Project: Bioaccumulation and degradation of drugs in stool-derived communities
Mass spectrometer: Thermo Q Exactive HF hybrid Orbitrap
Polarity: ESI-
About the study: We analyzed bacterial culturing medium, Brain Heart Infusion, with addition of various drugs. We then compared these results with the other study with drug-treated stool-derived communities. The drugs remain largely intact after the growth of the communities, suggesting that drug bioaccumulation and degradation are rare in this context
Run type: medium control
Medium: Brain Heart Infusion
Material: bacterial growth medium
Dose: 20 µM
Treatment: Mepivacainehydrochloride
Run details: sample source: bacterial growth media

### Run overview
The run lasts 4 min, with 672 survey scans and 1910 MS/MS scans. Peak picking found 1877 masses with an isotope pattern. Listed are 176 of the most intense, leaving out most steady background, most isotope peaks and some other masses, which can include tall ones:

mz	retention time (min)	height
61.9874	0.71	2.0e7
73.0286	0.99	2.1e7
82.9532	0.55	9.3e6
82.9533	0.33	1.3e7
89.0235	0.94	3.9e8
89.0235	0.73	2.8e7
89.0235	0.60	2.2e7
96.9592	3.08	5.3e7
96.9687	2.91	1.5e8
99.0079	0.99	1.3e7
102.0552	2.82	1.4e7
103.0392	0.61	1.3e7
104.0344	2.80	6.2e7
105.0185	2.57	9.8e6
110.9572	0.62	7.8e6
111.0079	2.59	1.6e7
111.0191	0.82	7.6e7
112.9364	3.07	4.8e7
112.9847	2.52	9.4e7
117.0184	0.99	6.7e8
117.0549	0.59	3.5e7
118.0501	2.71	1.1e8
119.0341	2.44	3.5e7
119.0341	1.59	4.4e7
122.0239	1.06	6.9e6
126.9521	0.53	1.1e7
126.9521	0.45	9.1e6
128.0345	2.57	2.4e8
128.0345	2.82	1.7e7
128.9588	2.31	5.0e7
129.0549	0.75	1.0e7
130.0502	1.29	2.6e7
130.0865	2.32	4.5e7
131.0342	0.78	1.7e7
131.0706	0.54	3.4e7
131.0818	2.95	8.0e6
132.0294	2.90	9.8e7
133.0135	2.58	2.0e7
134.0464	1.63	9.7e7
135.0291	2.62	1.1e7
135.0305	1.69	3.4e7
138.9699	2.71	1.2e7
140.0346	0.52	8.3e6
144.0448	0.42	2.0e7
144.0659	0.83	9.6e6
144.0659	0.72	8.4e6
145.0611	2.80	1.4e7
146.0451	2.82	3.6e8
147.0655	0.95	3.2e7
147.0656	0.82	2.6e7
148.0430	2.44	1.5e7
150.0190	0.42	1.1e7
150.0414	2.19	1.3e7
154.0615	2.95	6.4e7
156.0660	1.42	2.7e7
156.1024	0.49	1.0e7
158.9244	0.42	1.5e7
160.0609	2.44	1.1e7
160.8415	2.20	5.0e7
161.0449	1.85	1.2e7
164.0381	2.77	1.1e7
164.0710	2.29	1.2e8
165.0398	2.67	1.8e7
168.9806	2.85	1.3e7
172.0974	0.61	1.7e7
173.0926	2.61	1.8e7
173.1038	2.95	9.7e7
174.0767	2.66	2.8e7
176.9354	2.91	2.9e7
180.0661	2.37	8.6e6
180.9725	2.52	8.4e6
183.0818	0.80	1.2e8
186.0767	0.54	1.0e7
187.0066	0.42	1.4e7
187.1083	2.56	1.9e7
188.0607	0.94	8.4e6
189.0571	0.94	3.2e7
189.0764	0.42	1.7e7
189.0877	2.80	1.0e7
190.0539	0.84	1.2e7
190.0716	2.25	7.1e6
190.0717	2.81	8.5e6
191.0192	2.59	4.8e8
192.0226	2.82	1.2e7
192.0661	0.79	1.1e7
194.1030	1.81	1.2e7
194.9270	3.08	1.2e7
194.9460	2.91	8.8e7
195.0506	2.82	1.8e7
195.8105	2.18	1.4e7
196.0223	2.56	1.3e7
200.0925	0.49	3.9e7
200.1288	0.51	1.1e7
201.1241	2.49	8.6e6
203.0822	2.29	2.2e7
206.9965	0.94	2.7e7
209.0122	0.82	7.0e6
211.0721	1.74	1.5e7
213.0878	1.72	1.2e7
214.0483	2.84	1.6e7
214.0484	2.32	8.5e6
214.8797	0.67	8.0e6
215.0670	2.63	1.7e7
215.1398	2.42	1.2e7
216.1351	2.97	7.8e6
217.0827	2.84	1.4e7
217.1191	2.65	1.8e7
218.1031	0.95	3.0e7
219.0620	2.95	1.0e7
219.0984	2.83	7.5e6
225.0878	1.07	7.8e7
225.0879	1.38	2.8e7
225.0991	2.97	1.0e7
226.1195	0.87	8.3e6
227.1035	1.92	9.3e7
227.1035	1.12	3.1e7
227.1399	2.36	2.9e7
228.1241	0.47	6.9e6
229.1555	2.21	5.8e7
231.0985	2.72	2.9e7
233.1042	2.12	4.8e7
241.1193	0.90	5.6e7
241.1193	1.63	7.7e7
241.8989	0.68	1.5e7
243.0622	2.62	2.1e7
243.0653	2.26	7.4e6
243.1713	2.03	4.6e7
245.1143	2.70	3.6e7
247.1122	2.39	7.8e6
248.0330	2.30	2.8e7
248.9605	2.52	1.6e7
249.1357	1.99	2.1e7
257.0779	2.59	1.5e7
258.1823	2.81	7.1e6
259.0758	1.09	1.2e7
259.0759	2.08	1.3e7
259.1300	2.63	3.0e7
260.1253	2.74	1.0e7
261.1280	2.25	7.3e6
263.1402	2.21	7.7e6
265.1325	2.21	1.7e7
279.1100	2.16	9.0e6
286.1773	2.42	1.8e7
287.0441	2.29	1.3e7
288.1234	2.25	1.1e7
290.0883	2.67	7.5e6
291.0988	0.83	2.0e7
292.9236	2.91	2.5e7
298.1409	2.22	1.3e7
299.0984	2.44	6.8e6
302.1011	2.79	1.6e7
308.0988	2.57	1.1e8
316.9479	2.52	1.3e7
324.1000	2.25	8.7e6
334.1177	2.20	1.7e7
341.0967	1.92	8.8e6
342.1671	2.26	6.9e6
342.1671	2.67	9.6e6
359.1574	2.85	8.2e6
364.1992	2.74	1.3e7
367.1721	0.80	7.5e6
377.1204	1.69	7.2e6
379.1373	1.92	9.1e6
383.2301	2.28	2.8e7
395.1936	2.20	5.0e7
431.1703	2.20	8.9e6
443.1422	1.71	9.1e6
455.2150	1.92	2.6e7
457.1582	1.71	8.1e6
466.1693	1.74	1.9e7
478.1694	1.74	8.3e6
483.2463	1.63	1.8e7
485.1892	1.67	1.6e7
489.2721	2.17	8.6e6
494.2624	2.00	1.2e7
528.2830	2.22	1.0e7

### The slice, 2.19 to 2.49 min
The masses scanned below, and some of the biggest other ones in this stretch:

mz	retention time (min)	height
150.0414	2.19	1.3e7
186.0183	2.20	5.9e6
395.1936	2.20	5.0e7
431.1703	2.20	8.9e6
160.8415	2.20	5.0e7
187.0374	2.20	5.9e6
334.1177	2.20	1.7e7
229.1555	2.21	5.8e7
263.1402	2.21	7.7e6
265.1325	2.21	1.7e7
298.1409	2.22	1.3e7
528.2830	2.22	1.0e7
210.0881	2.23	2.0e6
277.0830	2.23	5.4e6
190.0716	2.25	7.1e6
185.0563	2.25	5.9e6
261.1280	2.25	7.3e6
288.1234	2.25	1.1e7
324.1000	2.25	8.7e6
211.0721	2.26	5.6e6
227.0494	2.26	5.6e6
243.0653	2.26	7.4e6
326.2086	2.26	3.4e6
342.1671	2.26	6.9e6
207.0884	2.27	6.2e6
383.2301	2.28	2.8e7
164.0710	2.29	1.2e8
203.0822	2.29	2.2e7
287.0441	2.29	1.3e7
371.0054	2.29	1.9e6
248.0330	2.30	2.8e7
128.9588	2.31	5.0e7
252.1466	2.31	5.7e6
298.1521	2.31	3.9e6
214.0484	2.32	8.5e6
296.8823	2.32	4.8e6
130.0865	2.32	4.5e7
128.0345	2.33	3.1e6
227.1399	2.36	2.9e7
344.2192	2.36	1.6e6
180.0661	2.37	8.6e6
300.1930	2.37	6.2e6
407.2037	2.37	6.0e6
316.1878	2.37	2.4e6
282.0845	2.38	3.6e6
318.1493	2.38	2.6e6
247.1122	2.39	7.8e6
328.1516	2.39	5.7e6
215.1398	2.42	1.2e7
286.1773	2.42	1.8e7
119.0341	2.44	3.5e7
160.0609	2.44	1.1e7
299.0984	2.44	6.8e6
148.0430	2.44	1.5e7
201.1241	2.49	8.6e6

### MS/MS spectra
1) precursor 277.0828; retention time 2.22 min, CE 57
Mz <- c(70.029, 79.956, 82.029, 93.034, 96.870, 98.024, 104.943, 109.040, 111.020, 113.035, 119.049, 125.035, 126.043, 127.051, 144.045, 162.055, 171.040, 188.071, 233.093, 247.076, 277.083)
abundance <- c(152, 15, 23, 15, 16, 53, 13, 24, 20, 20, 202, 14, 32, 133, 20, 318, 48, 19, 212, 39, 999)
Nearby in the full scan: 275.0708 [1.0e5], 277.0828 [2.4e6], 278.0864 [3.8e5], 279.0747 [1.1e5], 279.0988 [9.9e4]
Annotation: Ion C13H13N2O5-, likely [M-H]- of C13H14N2O5; structure open. Confidence 0.91. Likely class: Carboxylic acids and derivatives.
Chance of each structure for C13H14N2O5 [M-H]-:
- 18% O=C(O)CC1NC(=O)C(Cc2ccc(O)cc2)NC1=O (in silico)
- 82% not listed
Peak formulas, by exact mass:
- 70.029 = C3H4NO-
- 82.029 = C4H4NO- (C9H9NO4 lost)
- 93.034 = C6H5O- (C7H8N2O4 lost)
- 98.024 = C4H4NO2- (C9H9NO3 lost)
- 109.040 = C5H5N2O- (C8H8O4 lost)
- 111.020 = C4H3N2O2- (C9H10O3 lost)
- 113.035 = C4H5N2O2- (C9H8O3 lost)
- 119.049 = C8H7O- (C5H6N2O4 lost)
- 125.035 = C5H5N2O2- (C8H8O3 lost)
- 127.051 = C5H7N2O2- (C8H6O3 lost)
- 144.045 = C9H6NO- (C4H7NO4 lost)
- 162.055 = C9H8NO2- (C4H5NO3 lost)
- 171.040 = C6H7N2O4- (C7H6O lost)
- 188.071 = C11H10NO2- (C2H3NO3 lost)
- 233.093 = C12H13N2O3- (CO2 lost)
- 277.083 = C13H13N2O5- (precursor)

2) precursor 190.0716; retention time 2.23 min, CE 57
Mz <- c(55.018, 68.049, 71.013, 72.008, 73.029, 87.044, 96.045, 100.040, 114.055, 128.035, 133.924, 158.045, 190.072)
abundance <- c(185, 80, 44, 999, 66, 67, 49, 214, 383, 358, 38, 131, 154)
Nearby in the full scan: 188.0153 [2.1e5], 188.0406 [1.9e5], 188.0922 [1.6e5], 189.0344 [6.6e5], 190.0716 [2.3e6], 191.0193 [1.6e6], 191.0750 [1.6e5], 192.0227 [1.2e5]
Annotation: Ion C7H12NO5-, likely [M-H]- of C7H13NO5; structure open. Confidence 0.99. Likely class: Carboxylic acids and derivatives.
Chance of each structure for C7H13NO5 [M-H]-:
- 7% COC(=O)C(C)NC(CO)C(=O)O (in silico)
- 3% COC(=O)C(CO)NC(C)C(=O)O (in silico)
- 90% not listed
Peak formulas, by exact mass:
- 55.018 = C3H3O- (C4H9NO4 lost)
- 68.049 = C4H6N- (C3H6O5 lost)
- 71.013 = C3H3O2- (C4H9NO3 lost)
- 72.008 = C2H2NO2- (C5H10O3 lost)
- 73.029 = C3H5O2- (C4H7NO3 lost)
- 87.044 = C4H7O2- (C3H5NO3 lost)
- 96.045 = C5H6NO- (C2H6O4 lost)
- 100.040 = C4H6NO2- (C3H6O3 lost)
- 114.055 = C5H8NO2- (C2H4O3 lost)
- 128.035 = C5H6NO3- (C2H6O2 lost)
- 158.045 = C6H8NO4- (CH4O lost)
- 190.072 = C7H12NO5- (precursor)

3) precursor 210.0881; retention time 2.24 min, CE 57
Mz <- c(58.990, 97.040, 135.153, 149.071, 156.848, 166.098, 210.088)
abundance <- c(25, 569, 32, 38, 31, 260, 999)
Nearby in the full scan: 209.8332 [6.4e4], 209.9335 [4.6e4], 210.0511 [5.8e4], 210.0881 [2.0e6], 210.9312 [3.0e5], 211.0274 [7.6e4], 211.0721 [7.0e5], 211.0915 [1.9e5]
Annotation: Ion C9H12N3O3-, likely [M-H]- of C9H13N3O3; structure open. Confidence 0.98.
Peak formulas, by exact mass:
- 97.040 = C4H5N2O- (C5H7NO2 lost)
- 149.071 = C8H9N2O- (CH3NO2 lost)
- 166.098 = C8H12N3O- (CO2 lost)
- 210.088 = C9H12N3O3- (precursor)

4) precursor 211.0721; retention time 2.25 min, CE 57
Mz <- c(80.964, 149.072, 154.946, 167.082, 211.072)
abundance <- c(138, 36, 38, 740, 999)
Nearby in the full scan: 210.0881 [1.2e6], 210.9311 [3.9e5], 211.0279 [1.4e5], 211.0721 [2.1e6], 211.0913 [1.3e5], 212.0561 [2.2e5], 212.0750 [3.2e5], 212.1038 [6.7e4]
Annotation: Ion C9H11N2O4-, likely [M-H]- of C9H12N2O4; structure open. Confidence 0.98.
Peak formulas, by exact mass:
- 149.072 = C8H9N2O- (CH2O3 lost)
- 167.082 = C8H11N2O2- (CO2 lost)
- 211.072 = C9H11N2O4- (precursor)

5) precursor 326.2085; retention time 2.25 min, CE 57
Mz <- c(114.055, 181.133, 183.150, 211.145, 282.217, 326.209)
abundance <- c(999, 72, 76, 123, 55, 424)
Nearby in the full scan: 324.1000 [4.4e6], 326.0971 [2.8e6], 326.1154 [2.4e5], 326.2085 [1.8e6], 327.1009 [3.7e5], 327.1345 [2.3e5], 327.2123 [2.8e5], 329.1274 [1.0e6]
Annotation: Ion C16H28N3O4-, likely [M-H]- of C16H29N3O4; structure open. Confidence 0.99. Likely class: Carboxylic acids and derivatives.
Peak formulas, by exact mass:
- 114.055 = C5H8NO2-
- 181.133 = C10H17N2O- (C6H11NO3 lost)
- 183.150 = C10H19N2O- (C6H9NO3 lost)
- 211.145 = C11H19N2O2- (C5H9NO2 lost)
- 282.217 = C15H28N3O2- (CO2 lost)
- 326.209 = C16H28N3O4- (precursor)

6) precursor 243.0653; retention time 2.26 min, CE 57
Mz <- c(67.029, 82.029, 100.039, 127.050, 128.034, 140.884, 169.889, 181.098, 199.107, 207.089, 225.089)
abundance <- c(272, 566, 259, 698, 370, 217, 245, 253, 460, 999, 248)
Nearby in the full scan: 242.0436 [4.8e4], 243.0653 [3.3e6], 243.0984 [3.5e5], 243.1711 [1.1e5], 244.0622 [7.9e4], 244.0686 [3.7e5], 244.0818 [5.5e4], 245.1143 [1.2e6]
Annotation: Ion C9H12ClN4O2-, likely [M+Cl]- of C9H12N4O2; structure open. Confidence 0.93. Likely class: Carboxylic acids and derivatives. Another ion of the same compound would help confirm this.
Peak formulas, by exact mass:
- 67.029 = C3H3N2- (C6H9ClN2O2 lost)
- 82.029 = C4H4NO- (C5H8ClN3O lost)
- 100.039 = C4H6NO2- (C5H6ClN3 lost)
- 127.050 = C5H7N2O2- (C4H5ClN2 lost)
- 207.089 = C9H11N4O2- (HCl lost)

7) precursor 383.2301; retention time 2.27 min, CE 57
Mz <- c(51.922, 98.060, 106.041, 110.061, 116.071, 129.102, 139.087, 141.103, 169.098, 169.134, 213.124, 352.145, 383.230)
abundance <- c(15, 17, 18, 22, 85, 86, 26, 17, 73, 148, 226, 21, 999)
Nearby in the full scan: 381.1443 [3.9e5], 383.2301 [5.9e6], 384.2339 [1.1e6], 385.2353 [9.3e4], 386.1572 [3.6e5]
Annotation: Ion formula C18H31N4O5-; adduct and structure open. Confidence 0.99. Likely class: Polypeptides.
Peak formulas, by exact mass:
- 98.060 = C5H8NO-
- 106.041 = C5H4N3-
- 110.061 = C6H8NO-
- 116.071 = C5H10NO2-
- 129.102 = C6H13N2O-
- 139.087 = C7H11N2O-
- 141.103 = C7H13N2O-
- 169.098 = C8H13N2O2-
- 169.134 = C9H17N2O-
- 213.124 = C10H17N2O3- (C8H14N2O2 lost)
- 383.230 = C18H31N4O5- (precursor)

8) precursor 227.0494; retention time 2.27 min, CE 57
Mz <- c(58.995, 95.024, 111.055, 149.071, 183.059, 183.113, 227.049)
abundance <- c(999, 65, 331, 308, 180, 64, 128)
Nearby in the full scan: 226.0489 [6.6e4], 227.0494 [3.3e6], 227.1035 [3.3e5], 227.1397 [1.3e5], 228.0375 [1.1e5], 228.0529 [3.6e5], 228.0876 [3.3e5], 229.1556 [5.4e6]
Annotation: Ion C9H11N2O3S-, likely [M-H]- of C9H12N2O3S; structure open. Confidence 0.98.
Peak formulas, by exact mass:
- 58.995 = C2H3S- (C7H8N2O3 lost)
- 95.024 = C4H3N2O- (C5H8O2S lost)
- 111.055 = C5H7N2O- (C4H4O2S lost)
- 149.071 = C8H9N2O- (CH2O2S lost)
- 183.059 = C8H11N2OS- (CO2 lost)
- 227.049 = C9H11N2O3S- (precursor)

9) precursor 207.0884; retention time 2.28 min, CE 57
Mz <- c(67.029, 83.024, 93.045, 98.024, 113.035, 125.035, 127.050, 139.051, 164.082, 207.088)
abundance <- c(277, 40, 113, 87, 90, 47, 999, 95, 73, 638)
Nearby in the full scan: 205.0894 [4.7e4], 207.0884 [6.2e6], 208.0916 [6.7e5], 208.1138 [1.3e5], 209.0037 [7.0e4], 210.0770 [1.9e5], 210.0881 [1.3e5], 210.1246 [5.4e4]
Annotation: Appears at about the same time as scan 6, and the two masses fit one molecule, C9H12N4O2, as [M+Cl]- there and [M-H]- here. So this ion is probably C9H11N4O2-.
Chance of each structure for C9H12N4O2 [M-H]-:
- 15% 3-(1H-imidazol-5-ylmethyl)-6-methylpiperazine-2,5-dione, CC1NC(=O)C(Cc2cnc[nH]2)NC1=O (in silico)
- 85% not listed
Peak formulas, by exact mass:
- 67.029 = C3H3N2- (C6H8N2O2 lost)
- 93.045 = C5H5N2- (C4H6N2O2 lost)
- 98.024 = C4H4NO2- (C5H7N3 lost)
- 113.035 = C4H5N2O2- (C5H6N2 lost)
- 125.035 = C5H5N2O2- (C4H6N2 lost)
- 127.050 = C5H7N2O2- (C4H4N2 lost)
- 139.051 = C6H7N2O2- (C3H4N2 lost)
- 164.082 = C8H10N3O- (HNCO lost)
- 207.088 = C9H11N4O2- (precursor)

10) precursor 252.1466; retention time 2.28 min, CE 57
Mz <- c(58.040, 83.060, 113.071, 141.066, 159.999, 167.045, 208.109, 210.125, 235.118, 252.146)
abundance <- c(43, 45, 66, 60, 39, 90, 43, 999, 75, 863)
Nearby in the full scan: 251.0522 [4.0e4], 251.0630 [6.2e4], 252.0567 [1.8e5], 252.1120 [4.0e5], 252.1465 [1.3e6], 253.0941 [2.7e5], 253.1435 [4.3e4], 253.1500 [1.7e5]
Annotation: Tentatively Verpacamide A, NC(N)=NCCCC1NC(=O)C2CCCN2C1=O or a related isomer (C11H19N5O2, [M-H]-). Confidence 0.62. Likely class: Carboxylic acids and derivatives.
Peak formulas, by exact mass:
- 83.060 = C4H7N2- (C7H11N3O2 lost)
- 113.071 = C5H9N2O- (C6H9N3O lost)
- 141.066 = C6H9N2O2- (C5H9N3 lost)
- 208.109 = C10H14N3O2- (CH4N2 lost)
- 210.125 = C10H16N3O2- (CH2N2 lost)
- 235.118 = C11H15N4O2- (NH3 lost)
- 252.146 = C11H18N5O2- (precursor)

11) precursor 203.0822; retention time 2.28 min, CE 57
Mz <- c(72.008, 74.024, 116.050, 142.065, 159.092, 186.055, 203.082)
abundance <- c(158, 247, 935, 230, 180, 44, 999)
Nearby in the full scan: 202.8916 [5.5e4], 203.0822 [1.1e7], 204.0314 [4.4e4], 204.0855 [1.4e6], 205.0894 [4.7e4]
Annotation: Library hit: Tryptophan; C11H12N2O2; [M-H]-; NC(Cc1c[nH]c2ccccc12)C(=O)O. Belongs to Organoheterocyclic compounds / Indoles and derivatives.
Peak formulas, by exact mass:
- 72.008 = C2H2NO2- (C9H9N lost)
- 74.024 = C2H4NO2- glycinate
- 116.050 = C8H6N- (C3H5NO2 lost)
- 142.065 = C10H8N- (CH3NO2 lost)
- 159.092 = C10H11N2- (CO2 lost)
- 186.055 = C11H8NO2- (NH3 lost)
- 203.082 = C11H11N2O2- (precursor)

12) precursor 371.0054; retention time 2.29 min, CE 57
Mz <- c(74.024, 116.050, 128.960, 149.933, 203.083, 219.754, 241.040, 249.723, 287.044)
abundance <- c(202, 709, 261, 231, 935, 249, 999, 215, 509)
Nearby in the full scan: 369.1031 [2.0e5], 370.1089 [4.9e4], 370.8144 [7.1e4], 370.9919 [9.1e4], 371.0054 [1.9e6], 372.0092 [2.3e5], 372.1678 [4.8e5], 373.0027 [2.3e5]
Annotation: Formula: undetermined. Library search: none.

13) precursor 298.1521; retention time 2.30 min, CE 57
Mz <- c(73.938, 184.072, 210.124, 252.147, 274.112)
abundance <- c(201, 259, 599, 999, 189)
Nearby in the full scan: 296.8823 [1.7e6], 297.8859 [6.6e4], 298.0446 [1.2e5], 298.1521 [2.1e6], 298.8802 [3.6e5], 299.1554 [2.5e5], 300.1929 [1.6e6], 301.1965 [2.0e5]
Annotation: Elutes with scan 10, and the two masses fit one molecule, C11H19N5O2, as [M-H]- there and [M+HCOO]- here. The ion is then C12H20N5O4-.
Peak formulas, by exact mass:
- 184.072 = C7H10N3O3- (C5H10N2O lost)
- 210.124 = C10H16N3O2- (C2H4N2O2 lost)
- 252.147 = C11H18N5O2- (CH2O2 lost)

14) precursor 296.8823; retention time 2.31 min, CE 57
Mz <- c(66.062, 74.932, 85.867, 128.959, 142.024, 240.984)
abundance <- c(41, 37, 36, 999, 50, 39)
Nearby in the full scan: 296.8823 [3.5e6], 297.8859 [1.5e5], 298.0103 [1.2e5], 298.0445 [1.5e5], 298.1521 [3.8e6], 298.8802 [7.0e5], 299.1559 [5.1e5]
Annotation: Likely inorganic or metal-containing ion. Confidence 0.65.

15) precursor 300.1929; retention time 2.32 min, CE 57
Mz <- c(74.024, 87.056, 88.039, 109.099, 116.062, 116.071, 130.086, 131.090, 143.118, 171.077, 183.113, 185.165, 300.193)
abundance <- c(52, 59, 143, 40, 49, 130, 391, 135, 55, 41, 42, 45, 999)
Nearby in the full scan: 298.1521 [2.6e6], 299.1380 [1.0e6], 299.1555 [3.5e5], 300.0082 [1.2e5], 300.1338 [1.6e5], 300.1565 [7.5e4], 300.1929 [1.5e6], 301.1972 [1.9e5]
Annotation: Ion C14H26N3O4-, likely [M-H]- of C14H27N3O4; structure open. Confidence 0.98.
Chance of each structure for C14H27N3O4 [M-H]-:
- 10% Ala-Val-Ile, CCC(C)C(NC(=O)C(NC(=O)C(C)N)C(C)C)C(=O)O
- 8% Ala-Val-Leu, CC(C)CC(NC(=O)C(NC(=O)C(C)N)C(C)C)C(=O)O
- 82% not listed
Peak formulas, by exact mass:
- 74.024 = C2H4NO2-
- 87.056 = C3H7N2O-
- 88.039 = C3H6NO2-
- 116.071 = C5H10NO2- (C9H16N2O2 lost)
- 130.086 = C6H12NO2- (C8H14N2O2 lost)
- 143.118 = C7H15N2O- (C7H11NO3 lost)
- 171.077 = C7H11N2O3- (C7H15NO lost)
- 183.113 = C9H15N2O2- (C5H11NO2 lost)
- 185.165 = C10H21N2O- (C4H5NO3 lost)
- 300.193 = C14H26N3O4- (precursor)

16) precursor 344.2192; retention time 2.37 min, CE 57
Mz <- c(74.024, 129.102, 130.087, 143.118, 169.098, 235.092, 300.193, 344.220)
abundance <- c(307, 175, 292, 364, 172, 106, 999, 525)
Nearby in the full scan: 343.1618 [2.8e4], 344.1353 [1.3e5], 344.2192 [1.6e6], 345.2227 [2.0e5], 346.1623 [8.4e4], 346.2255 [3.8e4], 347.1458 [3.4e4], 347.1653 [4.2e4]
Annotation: Ion C16H30N3O5-, likely [M-H]- of C16H31N3O5; structure open. Confidence 0.98.
Chance of each structure for C16H31N3O5 [M-H]-:
- 8% Ile-Ile-Thr, CCC(C)C(N)C(=O)NC(C(=O)NC(C(=O)O)C(C)O)C(C)CC
- 5% Ile-Leu-Thr, CCC(C)C(N)C(=O)NC(CC(C)C)C(=O)NC(C(=O)O)C(C)O
- 5% Leu-Leu-Thr, CC(C)CC(N)C(=O)NC(CC(C)C)C(=O)NC(C(=O)O)C(C)O
- 5% Leu-Ile-Thr, CCC(C)C(NC(=O)C(N)CC(C)C)C(=O)NC(C(=O)O)C(C)O
- 77% not listed
Peak formulas, by exact mass:
- 74.024 = C2H4NO2-
- 129.102 = C6H13N2O-
- 130.087 = C6H12NO2-
- 143.118 = C7H15N2O-
- 169.098 = C8H13N2O2- (C8H17NO3 lost)
- 300.193 = C14H26N3O4- (C2H4O lost)
- 344.220 = C16H30N3O5- (precursor)

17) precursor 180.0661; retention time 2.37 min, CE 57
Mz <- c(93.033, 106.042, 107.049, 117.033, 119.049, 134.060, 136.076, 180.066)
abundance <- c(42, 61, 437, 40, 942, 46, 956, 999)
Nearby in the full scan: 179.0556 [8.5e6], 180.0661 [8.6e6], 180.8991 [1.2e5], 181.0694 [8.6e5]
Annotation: Ion C9H10NO3-, likely [M-H]- of C9H11NO3; structure open. Confidence 0.90.
Peak formulas, by exact mass:
- 93.033 = C6H5O- (C3H5NO2 lost)
- 107.049 = C7H7O- (C2H3NO2 lost)
- 117.033 = C8H5O- (CH5NO2 lost)
- 119.049 = C8H7O- (CH3NO2 lost)
- 134.060 = C8H8NO- (CH2O2 lost)
- 136.076 = C8H10NO- (CO2 lost)
- 180.066 = C9H10NO3- (precursor)

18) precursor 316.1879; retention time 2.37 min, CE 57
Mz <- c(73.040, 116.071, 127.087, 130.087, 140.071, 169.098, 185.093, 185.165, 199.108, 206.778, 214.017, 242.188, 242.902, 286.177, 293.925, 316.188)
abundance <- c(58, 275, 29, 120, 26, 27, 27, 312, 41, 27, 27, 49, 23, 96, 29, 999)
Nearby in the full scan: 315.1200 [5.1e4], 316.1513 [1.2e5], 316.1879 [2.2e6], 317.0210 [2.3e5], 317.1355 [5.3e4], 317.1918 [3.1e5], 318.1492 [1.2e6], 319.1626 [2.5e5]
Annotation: Ion C14H26N3O5-, likely [M-H]- of C14H27N3O5; structure open. Confidence 0.99. Likely class: Carboxylic acids and derivatives.
Chance of each structure for C14H27N3O5 [M-H]-:
- 17% Ser-Ile-Val, CCC(C)C(NC(=O)C(N)CO)C(=O)NC(C(=O)O)C(C)C
- 16% Ser-Leu-Val, CC(C)CC(NC(=O)C(N)CO)C(=O)NC(C(=O)O)C(C)C
- 67% not listed
Peak formulas, by exact mass:
- 73.040 = C2H5N2O-
- 116.071 = C5H10NO2-
- 127.087 = C6H11N2O- (C8H15NO4 lost)
- 130.087 = C6H12NO2- (C8H14N2O3 lost)
- 140.071 = C7H10NO2- (C7H16N2O3 lost)
- 169.098 = C8H13N2O2- (C6H13NO3 lost)
- 185.093 = C8H13N2O3- (C6H13NO2 lost)
- 185.165 = C10H21N2O- (C4H5NO4 lost)
- 199.108 = C9H15N2O3- (C5H11NO2 lost)
- 286.177 = C13H24N3O4- (CH2O lost)
- 316.188 = C14H26N3O5- (precursor)

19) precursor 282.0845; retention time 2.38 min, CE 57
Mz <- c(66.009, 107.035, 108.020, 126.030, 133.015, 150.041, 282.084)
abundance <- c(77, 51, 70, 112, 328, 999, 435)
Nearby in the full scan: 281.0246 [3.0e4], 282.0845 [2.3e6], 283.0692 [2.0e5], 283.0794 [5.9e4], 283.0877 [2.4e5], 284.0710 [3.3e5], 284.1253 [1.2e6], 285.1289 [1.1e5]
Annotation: [M-H]- of Guanosine (C10H13N5O5); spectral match. Nc1nc(=O)c2ncn(C3OC(CO)C(O)C3O)c2[nH]1. Belongs to Nucleosides, nucleotides, and analogues > Purine nucleosides.
Peak formulas, by exact mass:
- 108.020 = C4H2N3O- (C6H10N2O4 lost)
- 126.030 = C4H4N3O2- (C6H8N2O3 lost)
- 150.041 = C5H4N5O- (C5H8O4 lost)
- 282.084 = C10H12N5O5- (precursor)

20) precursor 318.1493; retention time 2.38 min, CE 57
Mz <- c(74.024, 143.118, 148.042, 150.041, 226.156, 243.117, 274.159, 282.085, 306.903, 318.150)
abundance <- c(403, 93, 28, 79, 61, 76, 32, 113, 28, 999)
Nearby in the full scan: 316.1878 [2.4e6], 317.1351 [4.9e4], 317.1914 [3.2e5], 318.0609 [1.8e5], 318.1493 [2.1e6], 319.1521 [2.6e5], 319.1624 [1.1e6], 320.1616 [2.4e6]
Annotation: Ion C13H24N3O4S-, likely [M-H]- of C13H25N3O4S; structure open. Confidence 0.99. Likely class: Carboxylic acids and derivatives.
Chance of each structure for C13H25N3O4S [M-H]-:
- 17% Met-Ile-Gly, CCC(C)C(NC(=O)C(N)CCSC)C(=O)NCC(=O)O
- 16% Met-Leu-Gly, CSCCC(N)C(=O)NC(CC(C)C)C(=O)NCC(=O)O
- 67% not listed
Peak formulas, by exact mass:
- 74.024 = C2H4NO2-
- 143.118 = C7H15N2O- (C6H9NO3S lost)
- 148.042 = C5H10NO2S- (C8H14N2O2 lost)
- 243.117 = C11H19N2O2S- (C2H5NO2 lost)
- 274.159 = C12H24N3O2S- (CO2 lost)
- 318.150 = C13H24N3O4S- (precursor)

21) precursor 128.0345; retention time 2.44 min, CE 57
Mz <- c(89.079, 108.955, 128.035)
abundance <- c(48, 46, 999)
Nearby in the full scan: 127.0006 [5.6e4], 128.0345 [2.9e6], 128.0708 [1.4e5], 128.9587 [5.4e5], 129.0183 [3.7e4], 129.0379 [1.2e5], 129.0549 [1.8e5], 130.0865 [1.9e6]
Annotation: Ion formula C5H6NO3-; adduct and structure open. May be an in-source fragment.

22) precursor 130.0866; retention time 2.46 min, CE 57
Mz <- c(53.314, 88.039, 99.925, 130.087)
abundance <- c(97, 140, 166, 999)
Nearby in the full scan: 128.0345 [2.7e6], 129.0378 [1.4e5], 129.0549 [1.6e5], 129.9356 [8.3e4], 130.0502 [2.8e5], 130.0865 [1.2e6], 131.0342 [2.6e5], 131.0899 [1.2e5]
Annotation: Ion formula C6H12NO2-; adduct and structure open. May be an in-source fragment.

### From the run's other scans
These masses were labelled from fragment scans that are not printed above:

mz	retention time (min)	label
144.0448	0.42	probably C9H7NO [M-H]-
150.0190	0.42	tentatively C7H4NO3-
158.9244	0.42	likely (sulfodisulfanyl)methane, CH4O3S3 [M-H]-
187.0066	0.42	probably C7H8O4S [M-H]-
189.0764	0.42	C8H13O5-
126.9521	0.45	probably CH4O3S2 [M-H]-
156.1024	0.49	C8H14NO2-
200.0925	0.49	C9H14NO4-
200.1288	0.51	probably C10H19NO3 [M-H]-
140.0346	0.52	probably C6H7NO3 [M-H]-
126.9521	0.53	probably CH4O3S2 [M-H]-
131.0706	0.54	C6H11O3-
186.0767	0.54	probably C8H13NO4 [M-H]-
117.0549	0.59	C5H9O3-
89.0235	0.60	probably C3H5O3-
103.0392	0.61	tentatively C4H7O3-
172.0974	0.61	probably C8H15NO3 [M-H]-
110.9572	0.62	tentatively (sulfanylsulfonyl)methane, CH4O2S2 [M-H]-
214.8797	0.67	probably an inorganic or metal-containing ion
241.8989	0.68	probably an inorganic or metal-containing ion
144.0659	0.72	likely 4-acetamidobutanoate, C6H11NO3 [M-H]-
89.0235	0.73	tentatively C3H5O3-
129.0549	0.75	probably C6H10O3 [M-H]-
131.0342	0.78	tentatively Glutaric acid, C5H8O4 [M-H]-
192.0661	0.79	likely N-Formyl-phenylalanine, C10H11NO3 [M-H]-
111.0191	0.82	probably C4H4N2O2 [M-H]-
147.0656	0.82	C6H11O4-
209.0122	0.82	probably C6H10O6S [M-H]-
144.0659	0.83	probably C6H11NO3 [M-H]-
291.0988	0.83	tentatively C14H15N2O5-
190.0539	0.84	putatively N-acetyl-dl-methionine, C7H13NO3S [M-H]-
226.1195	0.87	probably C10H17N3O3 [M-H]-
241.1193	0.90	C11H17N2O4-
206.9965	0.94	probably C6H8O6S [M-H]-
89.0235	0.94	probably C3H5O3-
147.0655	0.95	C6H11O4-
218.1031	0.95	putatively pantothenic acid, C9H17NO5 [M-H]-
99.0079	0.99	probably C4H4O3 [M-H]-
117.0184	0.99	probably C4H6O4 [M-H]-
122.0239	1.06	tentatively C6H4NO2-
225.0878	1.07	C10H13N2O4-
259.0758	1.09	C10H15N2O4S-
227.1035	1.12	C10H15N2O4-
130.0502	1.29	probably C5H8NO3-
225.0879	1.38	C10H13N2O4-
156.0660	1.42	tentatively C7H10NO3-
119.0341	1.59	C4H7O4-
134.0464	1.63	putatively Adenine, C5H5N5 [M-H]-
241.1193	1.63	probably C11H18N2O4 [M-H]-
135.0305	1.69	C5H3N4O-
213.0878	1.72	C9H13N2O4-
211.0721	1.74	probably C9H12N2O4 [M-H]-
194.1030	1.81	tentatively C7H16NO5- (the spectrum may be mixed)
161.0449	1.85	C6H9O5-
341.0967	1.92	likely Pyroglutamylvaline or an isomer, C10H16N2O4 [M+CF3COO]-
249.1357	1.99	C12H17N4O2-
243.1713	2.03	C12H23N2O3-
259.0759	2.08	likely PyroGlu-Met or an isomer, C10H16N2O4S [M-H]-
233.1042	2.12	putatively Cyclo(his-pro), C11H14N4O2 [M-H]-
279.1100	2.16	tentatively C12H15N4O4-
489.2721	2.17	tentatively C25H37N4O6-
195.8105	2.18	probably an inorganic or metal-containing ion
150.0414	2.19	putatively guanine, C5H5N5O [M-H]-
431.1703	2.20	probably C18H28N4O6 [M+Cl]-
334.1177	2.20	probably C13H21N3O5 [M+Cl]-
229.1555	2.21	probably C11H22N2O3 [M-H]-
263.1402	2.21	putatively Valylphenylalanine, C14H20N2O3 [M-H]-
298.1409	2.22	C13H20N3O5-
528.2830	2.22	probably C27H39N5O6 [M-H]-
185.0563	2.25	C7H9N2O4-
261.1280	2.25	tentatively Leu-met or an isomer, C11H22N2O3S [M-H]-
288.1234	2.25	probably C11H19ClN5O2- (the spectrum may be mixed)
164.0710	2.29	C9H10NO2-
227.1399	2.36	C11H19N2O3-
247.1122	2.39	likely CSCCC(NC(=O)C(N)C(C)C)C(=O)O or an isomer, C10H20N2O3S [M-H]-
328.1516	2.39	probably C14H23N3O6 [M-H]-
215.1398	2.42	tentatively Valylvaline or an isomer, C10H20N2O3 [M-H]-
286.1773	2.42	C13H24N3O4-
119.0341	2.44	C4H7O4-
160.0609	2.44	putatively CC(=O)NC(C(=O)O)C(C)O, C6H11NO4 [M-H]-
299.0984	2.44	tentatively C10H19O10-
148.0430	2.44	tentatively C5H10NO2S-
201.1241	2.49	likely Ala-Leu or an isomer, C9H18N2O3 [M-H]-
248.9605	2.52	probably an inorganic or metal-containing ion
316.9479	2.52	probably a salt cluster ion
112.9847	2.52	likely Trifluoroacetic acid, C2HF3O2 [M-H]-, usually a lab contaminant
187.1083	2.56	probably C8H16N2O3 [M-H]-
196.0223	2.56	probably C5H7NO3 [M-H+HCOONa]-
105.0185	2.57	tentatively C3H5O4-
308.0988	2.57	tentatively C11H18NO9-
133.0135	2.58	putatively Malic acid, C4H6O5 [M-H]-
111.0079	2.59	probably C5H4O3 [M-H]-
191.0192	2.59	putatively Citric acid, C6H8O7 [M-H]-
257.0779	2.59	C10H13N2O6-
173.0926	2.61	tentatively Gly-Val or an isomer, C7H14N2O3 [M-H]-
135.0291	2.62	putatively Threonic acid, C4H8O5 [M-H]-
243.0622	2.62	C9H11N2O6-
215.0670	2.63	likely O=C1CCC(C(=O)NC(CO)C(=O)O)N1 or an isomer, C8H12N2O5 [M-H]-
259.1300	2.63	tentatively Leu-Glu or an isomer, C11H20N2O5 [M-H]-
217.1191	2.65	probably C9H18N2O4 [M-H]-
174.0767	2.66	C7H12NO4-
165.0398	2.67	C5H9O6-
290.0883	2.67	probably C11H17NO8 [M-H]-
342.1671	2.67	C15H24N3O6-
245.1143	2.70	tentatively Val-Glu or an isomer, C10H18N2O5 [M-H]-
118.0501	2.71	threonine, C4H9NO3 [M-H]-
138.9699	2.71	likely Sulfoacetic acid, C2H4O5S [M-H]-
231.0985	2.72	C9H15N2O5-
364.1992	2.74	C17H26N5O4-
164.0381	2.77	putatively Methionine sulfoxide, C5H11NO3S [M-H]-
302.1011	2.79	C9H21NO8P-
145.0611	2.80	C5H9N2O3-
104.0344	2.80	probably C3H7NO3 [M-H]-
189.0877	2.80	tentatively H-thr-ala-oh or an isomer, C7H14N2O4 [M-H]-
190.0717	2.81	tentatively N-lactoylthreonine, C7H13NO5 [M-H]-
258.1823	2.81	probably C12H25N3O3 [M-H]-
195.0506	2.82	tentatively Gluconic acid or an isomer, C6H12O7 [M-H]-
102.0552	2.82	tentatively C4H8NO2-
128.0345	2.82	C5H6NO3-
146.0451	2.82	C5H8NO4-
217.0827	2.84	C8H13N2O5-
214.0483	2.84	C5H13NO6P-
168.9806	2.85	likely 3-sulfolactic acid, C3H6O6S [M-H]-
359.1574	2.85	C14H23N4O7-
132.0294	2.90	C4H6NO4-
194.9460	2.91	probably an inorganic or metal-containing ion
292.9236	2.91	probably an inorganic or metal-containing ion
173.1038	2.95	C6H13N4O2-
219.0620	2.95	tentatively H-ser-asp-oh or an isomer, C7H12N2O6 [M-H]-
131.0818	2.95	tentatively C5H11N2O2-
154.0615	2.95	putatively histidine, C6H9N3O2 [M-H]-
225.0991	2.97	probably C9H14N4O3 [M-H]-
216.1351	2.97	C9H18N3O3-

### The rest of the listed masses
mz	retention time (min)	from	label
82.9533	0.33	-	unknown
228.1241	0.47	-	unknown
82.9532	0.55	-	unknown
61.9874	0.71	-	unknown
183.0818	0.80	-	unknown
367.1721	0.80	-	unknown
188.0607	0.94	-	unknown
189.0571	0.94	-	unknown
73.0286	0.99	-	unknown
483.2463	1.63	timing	probably [2M-H]- of the molecule that gives 241.1193 (C11H18N2O4)
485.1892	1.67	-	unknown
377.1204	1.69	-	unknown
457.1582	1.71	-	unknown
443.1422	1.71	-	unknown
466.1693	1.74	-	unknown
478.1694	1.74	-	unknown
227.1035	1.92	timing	probably [M-H]- of the molecule that gives 341.0967 (likely Pyroglutamylvaline or an isomer)
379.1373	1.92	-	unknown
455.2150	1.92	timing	probably [2M-H]- of the molecule that gives 341.0967 (likely Pyroglutamylvaline or an isomer)
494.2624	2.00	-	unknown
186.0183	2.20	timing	probably [M+Cl]- of the molecule that gives 150.0414 (putatively guanine)
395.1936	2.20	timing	probably [M-H]- of the molecule that gives 431.1703 (C18H28N4O6)
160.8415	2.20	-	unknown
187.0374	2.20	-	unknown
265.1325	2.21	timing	probably [M+Cl]- of the molecule that gives 229.1555 (C11H22N2O3)
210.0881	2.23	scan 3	probably C9H13N3O3 [M-H]-
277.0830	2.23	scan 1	probably C13H14N2O5 [M-H]-
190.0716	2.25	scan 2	probably C7H13NO5 [M-H]-
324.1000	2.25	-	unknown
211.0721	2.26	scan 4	probably C9H12N2O4 [M-H]-
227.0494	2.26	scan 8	probably C9H12N2O3S [M-H]-
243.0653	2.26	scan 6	probably C9H12N4O2 [M+Cl]-
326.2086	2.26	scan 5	probably C16H29N3O4 [M-H]-
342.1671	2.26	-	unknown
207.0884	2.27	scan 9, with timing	probably [M-H]- of the molecule that gives 243.0653 (C9H12N4O2)
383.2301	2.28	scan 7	C18H31N4O5-
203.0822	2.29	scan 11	putatively Tryptophan, C11H12N2O2 [M-H]-
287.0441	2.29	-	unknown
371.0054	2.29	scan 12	unknown
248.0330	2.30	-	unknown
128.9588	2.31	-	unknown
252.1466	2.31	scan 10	tentatively Verpacamide A or an isomer, C11H19N5O2 [M-H]-
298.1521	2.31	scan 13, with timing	probably [M+HCOO]- of the molecule that gives 252.1466 (tentatively Verpacamide A or an isomer)
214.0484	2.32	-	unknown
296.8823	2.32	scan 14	probably an inorganic or metal-containing ion
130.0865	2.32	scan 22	probably C6H12NO2-
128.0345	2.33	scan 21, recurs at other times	probably C5H6NO3- (perhaps background, or a peak's tail)
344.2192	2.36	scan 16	probably C16H31N3O5 [M-H]-
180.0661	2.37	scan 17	probably C9H11NO3 [M-H]-
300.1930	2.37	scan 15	probably C14H27N3O4 [M-H]-
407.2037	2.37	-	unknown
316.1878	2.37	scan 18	probably C14H27N3O5 [M-H]-
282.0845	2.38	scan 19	putatively Guanosine, C10H13N5O5 [M-H]-
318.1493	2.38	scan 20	probably C13H25N3O4S [M-H]-
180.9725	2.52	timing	probably [M-H+HCOONa]- of the molecule that gives 112.9847 (likely Trifluoroacetic acid), usually a lab contaminant
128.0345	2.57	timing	probably [M-H]- of the molecule that gives 196.0223 (C5H7NO3)
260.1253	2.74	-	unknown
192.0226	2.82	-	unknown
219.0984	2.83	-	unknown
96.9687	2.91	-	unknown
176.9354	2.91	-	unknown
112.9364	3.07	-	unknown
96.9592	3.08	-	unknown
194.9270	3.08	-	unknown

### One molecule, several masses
- At 1.63 min, 2 masses probably come from one molecule, C11H18N2O4: 241.1193 [M-H]- and 483.2463 [2M-H]-.
- At 1.92 min, 3 masses probably come from one molecule, likely Pyroglutamylvaline or an isomer (C10H16N2O4): 341.0967 [M+CF3COO]-, 227.1035 [M-H]- and 455.2150 [2M-H]-.
- At 2.19 min, 2 masses probably come from one molecule, putatively guanine (C5H5N5O): 150.0414 [M-H]- and 186.0183 [M+Cl]-.
- At 2.20 min, 2 masses probably come from one molecule, C18H28N4O6: 431.1703 [M+Cl]- and 395.1936 [M-H]-.
- At 2.21 min, 2 masses probably come from one molecule, C11H22N2O3: 229.1555 [M-H]- and 265.1325 [M+Cl]-.
- At 2.26 min, 2 masses probably come from one molecule, C9H12N4O2: 243.0653 [M+Cl]- and 207.0884 [M-H]-.
- At 2.31 min, 2 masses probably come from one molecule, tentatively Verpacamide A or an isomer (C11H19N5O2): 252.1466 [M-H]- and 298.1521 [M+HCOO]-.
- At 2.52 min, 2 masses probably come from one molecule, likely Trifluoroacetic acid (C2HF3O2), usually a lab contaminant: 112.9847 [M-H]- and 180.9725 [M-H+HCOONa]-.
- At 2.56 min, 2 masses probably come from one molecule, C5H7NO3: 196.0223 [M-H+HCOONa]- and 128.0345 [M-H]-.